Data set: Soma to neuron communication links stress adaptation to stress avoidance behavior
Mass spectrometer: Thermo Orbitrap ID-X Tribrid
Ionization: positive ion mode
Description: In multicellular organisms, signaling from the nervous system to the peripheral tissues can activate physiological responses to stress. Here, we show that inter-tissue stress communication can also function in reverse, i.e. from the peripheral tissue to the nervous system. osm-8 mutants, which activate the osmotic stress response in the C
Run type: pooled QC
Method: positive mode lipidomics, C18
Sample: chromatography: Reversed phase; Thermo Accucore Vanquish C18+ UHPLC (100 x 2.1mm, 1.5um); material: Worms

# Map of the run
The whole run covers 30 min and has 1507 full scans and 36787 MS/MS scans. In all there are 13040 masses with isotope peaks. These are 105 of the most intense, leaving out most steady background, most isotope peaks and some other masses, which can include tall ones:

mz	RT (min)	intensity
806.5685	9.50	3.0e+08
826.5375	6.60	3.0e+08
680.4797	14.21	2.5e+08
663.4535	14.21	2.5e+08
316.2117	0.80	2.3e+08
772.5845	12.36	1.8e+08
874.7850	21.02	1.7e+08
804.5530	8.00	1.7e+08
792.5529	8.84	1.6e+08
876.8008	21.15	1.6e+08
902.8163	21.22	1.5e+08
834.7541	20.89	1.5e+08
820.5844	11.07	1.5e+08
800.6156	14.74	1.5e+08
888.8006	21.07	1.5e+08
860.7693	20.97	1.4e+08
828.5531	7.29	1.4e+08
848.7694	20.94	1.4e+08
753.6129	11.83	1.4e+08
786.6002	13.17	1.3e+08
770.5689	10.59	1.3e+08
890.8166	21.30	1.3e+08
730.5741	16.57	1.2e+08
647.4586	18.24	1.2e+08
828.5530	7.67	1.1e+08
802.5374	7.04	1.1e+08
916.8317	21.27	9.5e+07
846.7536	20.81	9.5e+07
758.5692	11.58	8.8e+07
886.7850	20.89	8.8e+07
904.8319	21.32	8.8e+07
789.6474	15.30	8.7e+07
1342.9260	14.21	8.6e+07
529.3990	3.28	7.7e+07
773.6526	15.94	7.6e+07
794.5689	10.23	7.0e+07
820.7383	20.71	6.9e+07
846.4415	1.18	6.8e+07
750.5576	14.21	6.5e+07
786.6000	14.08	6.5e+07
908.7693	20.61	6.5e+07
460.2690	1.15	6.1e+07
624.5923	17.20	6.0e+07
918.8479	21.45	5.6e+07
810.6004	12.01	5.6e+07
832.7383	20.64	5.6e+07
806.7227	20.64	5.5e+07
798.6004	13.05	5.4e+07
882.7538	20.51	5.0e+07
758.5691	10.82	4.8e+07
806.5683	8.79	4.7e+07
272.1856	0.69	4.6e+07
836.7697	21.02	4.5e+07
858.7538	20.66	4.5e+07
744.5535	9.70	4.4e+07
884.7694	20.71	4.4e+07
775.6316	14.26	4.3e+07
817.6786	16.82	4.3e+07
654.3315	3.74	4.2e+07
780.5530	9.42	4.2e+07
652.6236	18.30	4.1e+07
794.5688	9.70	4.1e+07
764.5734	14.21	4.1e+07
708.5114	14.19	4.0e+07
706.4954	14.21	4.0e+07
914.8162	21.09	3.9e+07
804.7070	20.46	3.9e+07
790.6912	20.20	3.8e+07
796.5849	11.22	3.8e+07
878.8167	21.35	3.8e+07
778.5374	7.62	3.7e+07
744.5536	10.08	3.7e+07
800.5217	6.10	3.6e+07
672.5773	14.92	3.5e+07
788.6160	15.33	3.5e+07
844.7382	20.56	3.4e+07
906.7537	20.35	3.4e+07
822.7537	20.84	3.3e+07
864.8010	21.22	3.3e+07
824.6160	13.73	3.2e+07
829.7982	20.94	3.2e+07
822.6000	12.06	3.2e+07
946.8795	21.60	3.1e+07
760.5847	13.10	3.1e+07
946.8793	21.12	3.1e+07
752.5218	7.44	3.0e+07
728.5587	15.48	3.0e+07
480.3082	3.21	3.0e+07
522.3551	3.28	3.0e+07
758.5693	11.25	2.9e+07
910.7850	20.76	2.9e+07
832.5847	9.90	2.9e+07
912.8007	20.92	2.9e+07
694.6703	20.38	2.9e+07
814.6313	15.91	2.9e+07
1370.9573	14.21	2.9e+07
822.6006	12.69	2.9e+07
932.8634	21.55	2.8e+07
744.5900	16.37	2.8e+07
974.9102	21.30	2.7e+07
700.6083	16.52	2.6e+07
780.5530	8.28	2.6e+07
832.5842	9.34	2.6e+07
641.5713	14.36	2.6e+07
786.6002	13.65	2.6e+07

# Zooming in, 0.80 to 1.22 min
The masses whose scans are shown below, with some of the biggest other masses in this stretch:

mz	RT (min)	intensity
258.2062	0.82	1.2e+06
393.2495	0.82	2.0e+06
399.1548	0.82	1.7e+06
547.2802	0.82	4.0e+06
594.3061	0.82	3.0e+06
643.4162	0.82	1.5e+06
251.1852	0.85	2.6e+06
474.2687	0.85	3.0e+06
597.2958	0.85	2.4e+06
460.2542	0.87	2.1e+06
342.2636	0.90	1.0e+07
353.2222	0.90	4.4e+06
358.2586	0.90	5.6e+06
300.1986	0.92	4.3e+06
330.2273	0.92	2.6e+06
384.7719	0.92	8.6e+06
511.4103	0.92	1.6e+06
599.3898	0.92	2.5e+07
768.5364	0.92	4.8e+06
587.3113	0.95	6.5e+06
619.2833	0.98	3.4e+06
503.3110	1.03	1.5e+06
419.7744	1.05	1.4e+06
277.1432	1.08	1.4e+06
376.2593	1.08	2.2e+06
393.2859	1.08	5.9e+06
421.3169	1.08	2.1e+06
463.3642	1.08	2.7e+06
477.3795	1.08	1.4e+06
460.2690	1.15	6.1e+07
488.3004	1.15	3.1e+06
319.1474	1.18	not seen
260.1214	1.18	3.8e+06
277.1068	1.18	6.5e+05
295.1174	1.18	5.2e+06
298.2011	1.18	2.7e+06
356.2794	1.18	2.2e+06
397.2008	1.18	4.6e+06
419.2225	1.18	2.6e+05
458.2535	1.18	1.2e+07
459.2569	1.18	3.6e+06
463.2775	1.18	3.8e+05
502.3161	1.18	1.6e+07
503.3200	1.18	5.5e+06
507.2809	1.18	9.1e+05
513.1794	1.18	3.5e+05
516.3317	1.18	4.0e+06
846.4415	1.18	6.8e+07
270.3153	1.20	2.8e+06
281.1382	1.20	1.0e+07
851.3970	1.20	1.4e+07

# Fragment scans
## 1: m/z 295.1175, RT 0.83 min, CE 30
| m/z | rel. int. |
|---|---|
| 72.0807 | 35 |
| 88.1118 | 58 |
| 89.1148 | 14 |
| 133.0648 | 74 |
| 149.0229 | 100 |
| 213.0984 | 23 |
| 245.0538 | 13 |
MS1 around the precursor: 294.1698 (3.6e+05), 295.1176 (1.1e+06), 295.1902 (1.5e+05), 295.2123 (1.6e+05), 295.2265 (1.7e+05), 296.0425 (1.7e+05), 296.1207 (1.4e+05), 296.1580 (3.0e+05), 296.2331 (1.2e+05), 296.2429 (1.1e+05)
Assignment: Best ion formula, uncertain: C15H19O6+. This scan alone may not settle the call.
Fragment ions:
  149.0229 C8H5O3+
  133.0648 C9H9O+

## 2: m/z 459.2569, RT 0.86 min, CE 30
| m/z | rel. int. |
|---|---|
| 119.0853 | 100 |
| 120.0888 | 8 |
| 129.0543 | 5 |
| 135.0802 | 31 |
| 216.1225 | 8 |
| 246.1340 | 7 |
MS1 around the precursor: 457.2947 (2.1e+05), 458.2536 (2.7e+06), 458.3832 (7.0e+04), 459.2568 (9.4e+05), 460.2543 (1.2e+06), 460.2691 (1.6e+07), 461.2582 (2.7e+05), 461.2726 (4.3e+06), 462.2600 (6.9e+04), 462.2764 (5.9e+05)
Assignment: Fragments with one fitting formula: 135.0802 C9H11O+, 119.0853 C9H11+.

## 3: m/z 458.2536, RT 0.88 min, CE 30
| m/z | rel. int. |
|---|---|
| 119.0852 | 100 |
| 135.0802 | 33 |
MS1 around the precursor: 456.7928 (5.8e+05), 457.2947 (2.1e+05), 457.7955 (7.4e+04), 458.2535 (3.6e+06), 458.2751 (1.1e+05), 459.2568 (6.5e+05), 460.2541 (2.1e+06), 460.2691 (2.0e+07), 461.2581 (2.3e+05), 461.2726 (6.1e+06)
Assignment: Candidate ion formulas, none certain: C26H36NO6+, score 0.82. Under C26H36NO6+: peaks explained: 135.0802 C9H11O+, 119.0852 C9H11+.

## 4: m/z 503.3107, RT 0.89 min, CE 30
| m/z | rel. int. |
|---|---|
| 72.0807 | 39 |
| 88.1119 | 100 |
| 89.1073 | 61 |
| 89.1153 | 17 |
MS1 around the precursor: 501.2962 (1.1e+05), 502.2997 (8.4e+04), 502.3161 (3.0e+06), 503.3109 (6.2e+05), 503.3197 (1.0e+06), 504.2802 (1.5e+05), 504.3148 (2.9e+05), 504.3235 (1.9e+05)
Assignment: Candidate ion formulas, none certain: C28H43N2O6+, score 0.33. Fragments with one fitting formula: 89.1073 C4H13N2+, 88.1119 C5H14N+, 72.0807 C4H10N+. The spectrum may be mixed.

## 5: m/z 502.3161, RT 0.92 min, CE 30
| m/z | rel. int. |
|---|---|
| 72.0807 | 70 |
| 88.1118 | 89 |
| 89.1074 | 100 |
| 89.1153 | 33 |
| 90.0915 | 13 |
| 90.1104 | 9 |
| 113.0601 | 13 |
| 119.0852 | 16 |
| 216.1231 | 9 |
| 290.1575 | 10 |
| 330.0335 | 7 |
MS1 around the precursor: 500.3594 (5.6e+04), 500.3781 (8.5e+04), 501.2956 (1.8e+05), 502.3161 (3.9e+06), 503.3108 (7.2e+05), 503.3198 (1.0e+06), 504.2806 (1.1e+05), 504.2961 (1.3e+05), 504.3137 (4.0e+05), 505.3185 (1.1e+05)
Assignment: Fragments with one fitting formula: 119.0852 C9H11+, 90.0915 C4H12NO+, 89.1074 C4H13N2+, 88.1118 C5H14N+, 72.0807 C4H10N+.

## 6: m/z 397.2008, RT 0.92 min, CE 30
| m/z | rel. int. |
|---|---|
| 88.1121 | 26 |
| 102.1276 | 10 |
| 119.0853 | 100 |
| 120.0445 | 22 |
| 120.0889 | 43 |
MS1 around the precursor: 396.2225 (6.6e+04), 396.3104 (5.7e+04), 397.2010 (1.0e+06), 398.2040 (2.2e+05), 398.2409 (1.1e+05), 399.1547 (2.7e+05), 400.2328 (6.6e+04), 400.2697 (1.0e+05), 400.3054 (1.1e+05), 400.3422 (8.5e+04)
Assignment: The ion is C24H29O5+. This scan alone may not settle the call. Some main peaks are unassigned, so the spectrum may be mixed.

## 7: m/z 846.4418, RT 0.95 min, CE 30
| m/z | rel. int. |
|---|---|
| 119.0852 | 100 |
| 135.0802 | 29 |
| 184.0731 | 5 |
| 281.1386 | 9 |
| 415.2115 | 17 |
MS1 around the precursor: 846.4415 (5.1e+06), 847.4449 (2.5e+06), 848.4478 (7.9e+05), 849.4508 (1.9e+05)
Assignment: Best ion formula, uncertain: C48H64NO12+. Another ion of the same compound would help confirm this.
Fragment ions:
  415.2115 C24H31O6+
  281.1386 C15H21O5+
  135.0802 C9H11O+
  119.0852 C9H11+

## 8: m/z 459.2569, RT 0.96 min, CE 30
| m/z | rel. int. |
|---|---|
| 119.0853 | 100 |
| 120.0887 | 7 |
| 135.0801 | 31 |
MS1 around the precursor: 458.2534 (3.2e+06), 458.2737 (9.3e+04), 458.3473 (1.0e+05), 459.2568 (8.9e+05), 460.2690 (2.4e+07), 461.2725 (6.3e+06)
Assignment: Fragments with one fitting formula: 135.0801 C9H11O+, 119.0853 C9H11+.

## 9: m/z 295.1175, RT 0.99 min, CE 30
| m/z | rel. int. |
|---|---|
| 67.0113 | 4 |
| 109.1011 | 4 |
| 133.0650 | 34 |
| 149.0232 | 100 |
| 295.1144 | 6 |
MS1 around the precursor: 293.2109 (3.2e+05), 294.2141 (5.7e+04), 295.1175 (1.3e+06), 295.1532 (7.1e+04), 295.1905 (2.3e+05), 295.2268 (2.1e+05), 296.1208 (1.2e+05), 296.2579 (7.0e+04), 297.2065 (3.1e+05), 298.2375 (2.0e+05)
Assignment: Best ion formula, uncertain: C15H19O6+.
Fragment ions:
  295.1144 C15H19O6+ precursor
  149.0232 C8H5O3+
  133.0650 C9H9O+
  109.1011 C8H13+

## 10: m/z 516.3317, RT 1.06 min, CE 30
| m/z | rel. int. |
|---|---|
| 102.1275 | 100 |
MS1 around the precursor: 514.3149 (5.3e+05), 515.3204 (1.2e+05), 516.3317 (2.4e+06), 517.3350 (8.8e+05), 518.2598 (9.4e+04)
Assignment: Formula only (level 4): ion C30H46NO6+; adduct uncertain.
Fragment ions:
  102.1275 C6H16N+

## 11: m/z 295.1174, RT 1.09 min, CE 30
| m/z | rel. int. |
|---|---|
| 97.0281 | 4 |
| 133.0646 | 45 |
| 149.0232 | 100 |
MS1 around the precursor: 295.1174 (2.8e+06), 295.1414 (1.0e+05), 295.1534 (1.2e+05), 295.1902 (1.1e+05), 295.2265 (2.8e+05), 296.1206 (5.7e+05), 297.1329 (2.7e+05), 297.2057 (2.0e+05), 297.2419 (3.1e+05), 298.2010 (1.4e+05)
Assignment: Best ion formula, uncertain: C15H19O6+.
Fragment ions:
  149.0232 C8H5O3+
  133.0646 C9H9O+
  97.0281 C5H5O2+

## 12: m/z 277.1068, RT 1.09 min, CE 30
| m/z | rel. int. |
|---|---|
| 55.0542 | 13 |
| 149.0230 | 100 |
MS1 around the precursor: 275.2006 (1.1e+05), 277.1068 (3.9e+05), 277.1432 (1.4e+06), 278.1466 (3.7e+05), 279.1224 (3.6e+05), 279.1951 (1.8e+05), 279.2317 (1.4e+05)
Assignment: The ion is C15H17O5+. Likely class: Benzene and substituted derivatives.
Fragment ions:
  149.0230 C8H5O3+
  55.0542 C4H7+

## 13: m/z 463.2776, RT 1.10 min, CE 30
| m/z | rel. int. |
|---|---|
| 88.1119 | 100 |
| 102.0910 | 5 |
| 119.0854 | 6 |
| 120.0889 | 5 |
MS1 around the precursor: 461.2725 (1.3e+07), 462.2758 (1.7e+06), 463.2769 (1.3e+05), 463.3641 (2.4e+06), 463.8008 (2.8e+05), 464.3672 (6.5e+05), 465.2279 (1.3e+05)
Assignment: Fragments with one fitting formula: 119.0854 C9H11+, 88.1119 C5H14N+. The spectrum may be mixed.

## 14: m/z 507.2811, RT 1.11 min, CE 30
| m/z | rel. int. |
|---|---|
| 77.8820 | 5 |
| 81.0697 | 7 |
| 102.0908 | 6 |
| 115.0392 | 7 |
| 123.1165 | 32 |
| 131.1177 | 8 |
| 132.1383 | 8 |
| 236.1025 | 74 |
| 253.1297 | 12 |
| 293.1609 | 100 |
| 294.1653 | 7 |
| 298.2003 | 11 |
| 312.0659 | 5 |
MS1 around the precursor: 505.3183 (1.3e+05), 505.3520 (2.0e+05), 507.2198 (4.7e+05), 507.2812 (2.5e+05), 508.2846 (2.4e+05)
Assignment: Fragments with one fitting formula: 132.1383 C7H18NO+, 131.1177 C6H15N2O+, 123.1165 C9H15+, 115.0392 C5H7O3+, 102.0908 C5H12NO+, 81.0697 C6H9+. The spectrum may be mixed.

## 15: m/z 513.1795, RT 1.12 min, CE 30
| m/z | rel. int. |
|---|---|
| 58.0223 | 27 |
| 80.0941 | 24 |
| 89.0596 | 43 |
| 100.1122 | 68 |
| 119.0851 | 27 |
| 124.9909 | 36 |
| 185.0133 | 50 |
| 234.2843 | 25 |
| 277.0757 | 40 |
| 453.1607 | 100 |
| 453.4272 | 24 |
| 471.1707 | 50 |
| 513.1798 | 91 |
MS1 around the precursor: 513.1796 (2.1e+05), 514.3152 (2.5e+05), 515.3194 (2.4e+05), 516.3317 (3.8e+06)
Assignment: Fragments with one fitting formula: 119.0851 C9H11+, 100.1122 C6H14N+, 89.0596 C4H9O2+.

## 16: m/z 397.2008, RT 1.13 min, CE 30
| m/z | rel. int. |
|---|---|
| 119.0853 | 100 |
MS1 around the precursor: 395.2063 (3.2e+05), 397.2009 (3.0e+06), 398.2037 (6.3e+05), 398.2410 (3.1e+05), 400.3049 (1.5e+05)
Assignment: The ion is C24H29O5+.
Fragment ions:
  119.0853 C9H11+

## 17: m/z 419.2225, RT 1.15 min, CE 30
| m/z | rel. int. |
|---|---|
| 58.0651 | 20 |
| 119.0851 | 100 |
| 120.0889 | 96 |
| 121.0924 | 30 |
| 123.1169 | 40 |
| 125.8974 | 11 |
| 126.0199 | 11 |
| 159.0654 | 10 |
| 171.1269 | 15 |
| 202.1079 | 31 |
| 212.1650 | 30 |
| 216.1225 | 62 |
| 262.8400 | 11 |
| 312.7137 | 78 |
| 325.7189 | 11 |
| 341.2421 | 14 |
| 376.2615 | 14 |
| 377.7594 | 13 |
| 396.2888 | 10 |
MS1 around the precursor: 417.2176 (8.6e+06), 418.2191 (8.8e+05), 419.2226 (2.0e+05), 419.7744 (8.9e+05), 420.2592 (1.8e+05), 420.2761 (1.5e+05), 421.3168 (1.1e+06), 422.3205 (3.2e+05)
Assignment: Fragments with one fitting formula: 159.0654 C7H11O4+, 123.1169 C9H15+, 119.0851 C9H11+, 58.0651 C3H8N+. The spectrum may be mixed.

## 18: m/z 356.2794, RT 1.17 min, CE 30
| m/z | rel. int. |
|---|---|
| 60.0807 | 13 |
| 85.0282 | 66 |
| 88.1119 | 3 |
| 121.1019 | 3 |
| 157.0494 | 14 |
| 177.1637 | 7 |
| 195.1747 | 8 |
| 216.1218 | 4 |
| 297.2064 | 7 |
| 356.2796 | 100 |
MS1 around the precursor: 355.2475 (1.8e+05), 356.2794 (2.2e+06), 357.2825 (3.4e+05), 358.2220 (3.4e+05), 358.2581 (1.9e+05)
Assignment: [M+H]+ of CAR 13:1, C20H37NO4 (rule-based lipid annotation). Double-bond position and branching are not determined.
Fragment ions:
  356.2796 C20H38NO4+ precursor
  297.2064 C17H29O4+
  216.1218 C10H18NO4+
  195.1747 C13H23O+
  177.1637 C13H21+
  157.0494 C7H9O4+
  121.1019 C9H13+
  88.1119 C5H14N+
  85.0282 C4H5O2+
  60.0807 C3H10N+

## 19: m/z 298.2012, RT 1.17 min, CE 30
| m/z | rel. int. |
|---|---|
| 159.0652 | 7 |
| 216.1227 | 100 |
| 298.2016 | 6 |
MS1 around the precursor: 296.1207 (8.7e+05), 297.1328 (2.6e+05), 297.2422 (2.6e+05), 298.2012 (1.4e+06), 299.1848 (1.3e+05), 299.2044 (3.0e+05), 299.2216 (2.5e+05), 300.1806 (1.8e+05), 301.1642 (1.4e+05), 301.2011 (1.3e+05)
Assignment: The ion is C16H28NO4+.
Fragment ions:
  298.2016 C16H28NO4+ precursor
  216.1227 C10H18NO4+
  159.0652 C7H11O4+

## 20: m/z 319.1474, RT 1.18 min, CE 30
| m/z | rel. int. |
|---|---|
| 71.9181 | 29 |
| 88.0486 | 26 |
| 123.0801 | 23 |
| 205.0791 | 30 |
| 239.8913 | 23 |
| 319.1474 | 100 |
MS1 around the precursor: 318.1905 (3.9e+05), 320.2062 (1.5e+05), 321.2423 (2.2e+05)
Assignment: The ion is C17H23N2O2S+. This scan alone may not settle the call.

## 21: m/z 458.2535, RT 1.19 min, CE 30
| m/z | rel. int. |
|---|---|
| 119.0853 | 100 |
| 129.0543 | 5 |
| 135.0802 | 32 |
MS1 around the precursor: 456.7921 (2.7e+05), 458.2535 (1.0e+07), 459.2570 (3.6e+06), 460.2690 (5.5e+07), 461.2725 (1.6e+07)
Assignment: The ion is best explained as C26H36NO6+.
Fragment ions:
  135.0802 C9H11O+
  129.0543 C6H9O3+
  119.0853 C9H11+

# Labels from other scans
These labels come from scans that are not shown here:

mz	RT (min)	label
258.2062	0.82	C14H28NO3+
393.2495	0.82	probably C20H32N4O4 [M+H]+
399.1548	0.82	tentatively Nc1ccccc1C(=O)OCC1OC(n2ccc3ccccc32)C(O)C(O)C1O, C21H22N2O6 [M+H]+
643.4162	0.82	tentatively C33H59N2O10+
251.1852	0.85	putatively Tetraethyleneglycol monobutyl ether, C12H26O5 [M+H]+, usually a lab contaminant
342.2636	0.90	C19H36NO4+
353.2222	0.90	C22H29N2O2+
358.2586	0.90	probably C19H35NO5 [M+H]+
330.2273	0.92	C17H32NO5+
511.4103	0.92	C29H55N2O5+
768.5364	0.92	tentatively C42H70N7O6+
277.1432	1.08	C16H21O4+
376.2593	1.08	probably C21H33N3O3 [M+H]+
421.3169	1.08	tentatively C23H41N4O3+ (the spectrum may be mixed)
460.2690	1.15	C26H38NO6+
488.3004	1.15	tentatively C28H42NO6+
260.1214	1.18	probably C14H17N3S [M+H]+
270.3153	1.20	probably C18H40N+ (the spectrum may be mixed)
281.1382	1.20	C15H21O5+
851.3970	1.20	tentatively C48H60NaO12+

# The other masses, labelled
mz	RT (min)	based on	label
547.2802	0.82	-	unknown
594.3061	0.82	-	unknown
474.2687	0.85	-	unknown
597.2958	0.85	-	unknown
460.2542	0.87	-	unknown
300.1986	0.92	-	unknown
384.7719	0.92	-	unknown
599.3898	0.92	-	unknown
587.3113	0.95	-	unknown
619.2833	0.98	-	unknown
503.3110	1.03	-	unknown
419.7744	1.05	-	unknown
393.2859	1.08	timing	probably [M+NH4]+ of the molecule that gives 376.2593 (C21H33N3O3)
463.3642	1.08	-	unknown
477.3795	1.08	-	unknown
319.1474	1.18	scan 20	probably C17H23N2O2S+ (not in the survey scan, so doubtful)
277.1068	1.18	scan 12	C15H17O5+
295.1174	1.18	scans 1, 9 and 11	tentatively C15H19O6+
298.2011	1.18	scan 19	C16H28NO4+
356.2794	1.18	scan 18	CAR 13:1, C20H37NO4 [M+H]+
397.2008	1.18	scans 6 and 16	probably C24H29O5+ (the spectrum may be mixed)
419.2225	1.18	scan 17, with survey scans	probably an isotope peak of 415.2113
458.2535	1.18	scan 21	C26H36NO6+
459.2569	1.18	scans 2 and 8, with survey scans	probably an isotope peak of 458.2535
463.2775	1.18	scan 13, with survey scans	probably an isotope peak of 460.2690
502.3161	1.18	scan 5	unknown
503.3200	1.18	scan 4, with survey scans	probably an isotope peak of 502.3161
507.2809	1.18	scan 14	unknown
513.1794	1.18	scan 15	unknown
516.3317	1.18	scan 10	C30H46NO6+
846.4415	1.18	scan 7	tentatively C48H64NO12+

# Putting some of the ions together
- At 1.08 min, 2 masses probably come from one molecule, C21H33N3O3: 376.2593 [M+H]+ and 393.2859 [M+NH4]+.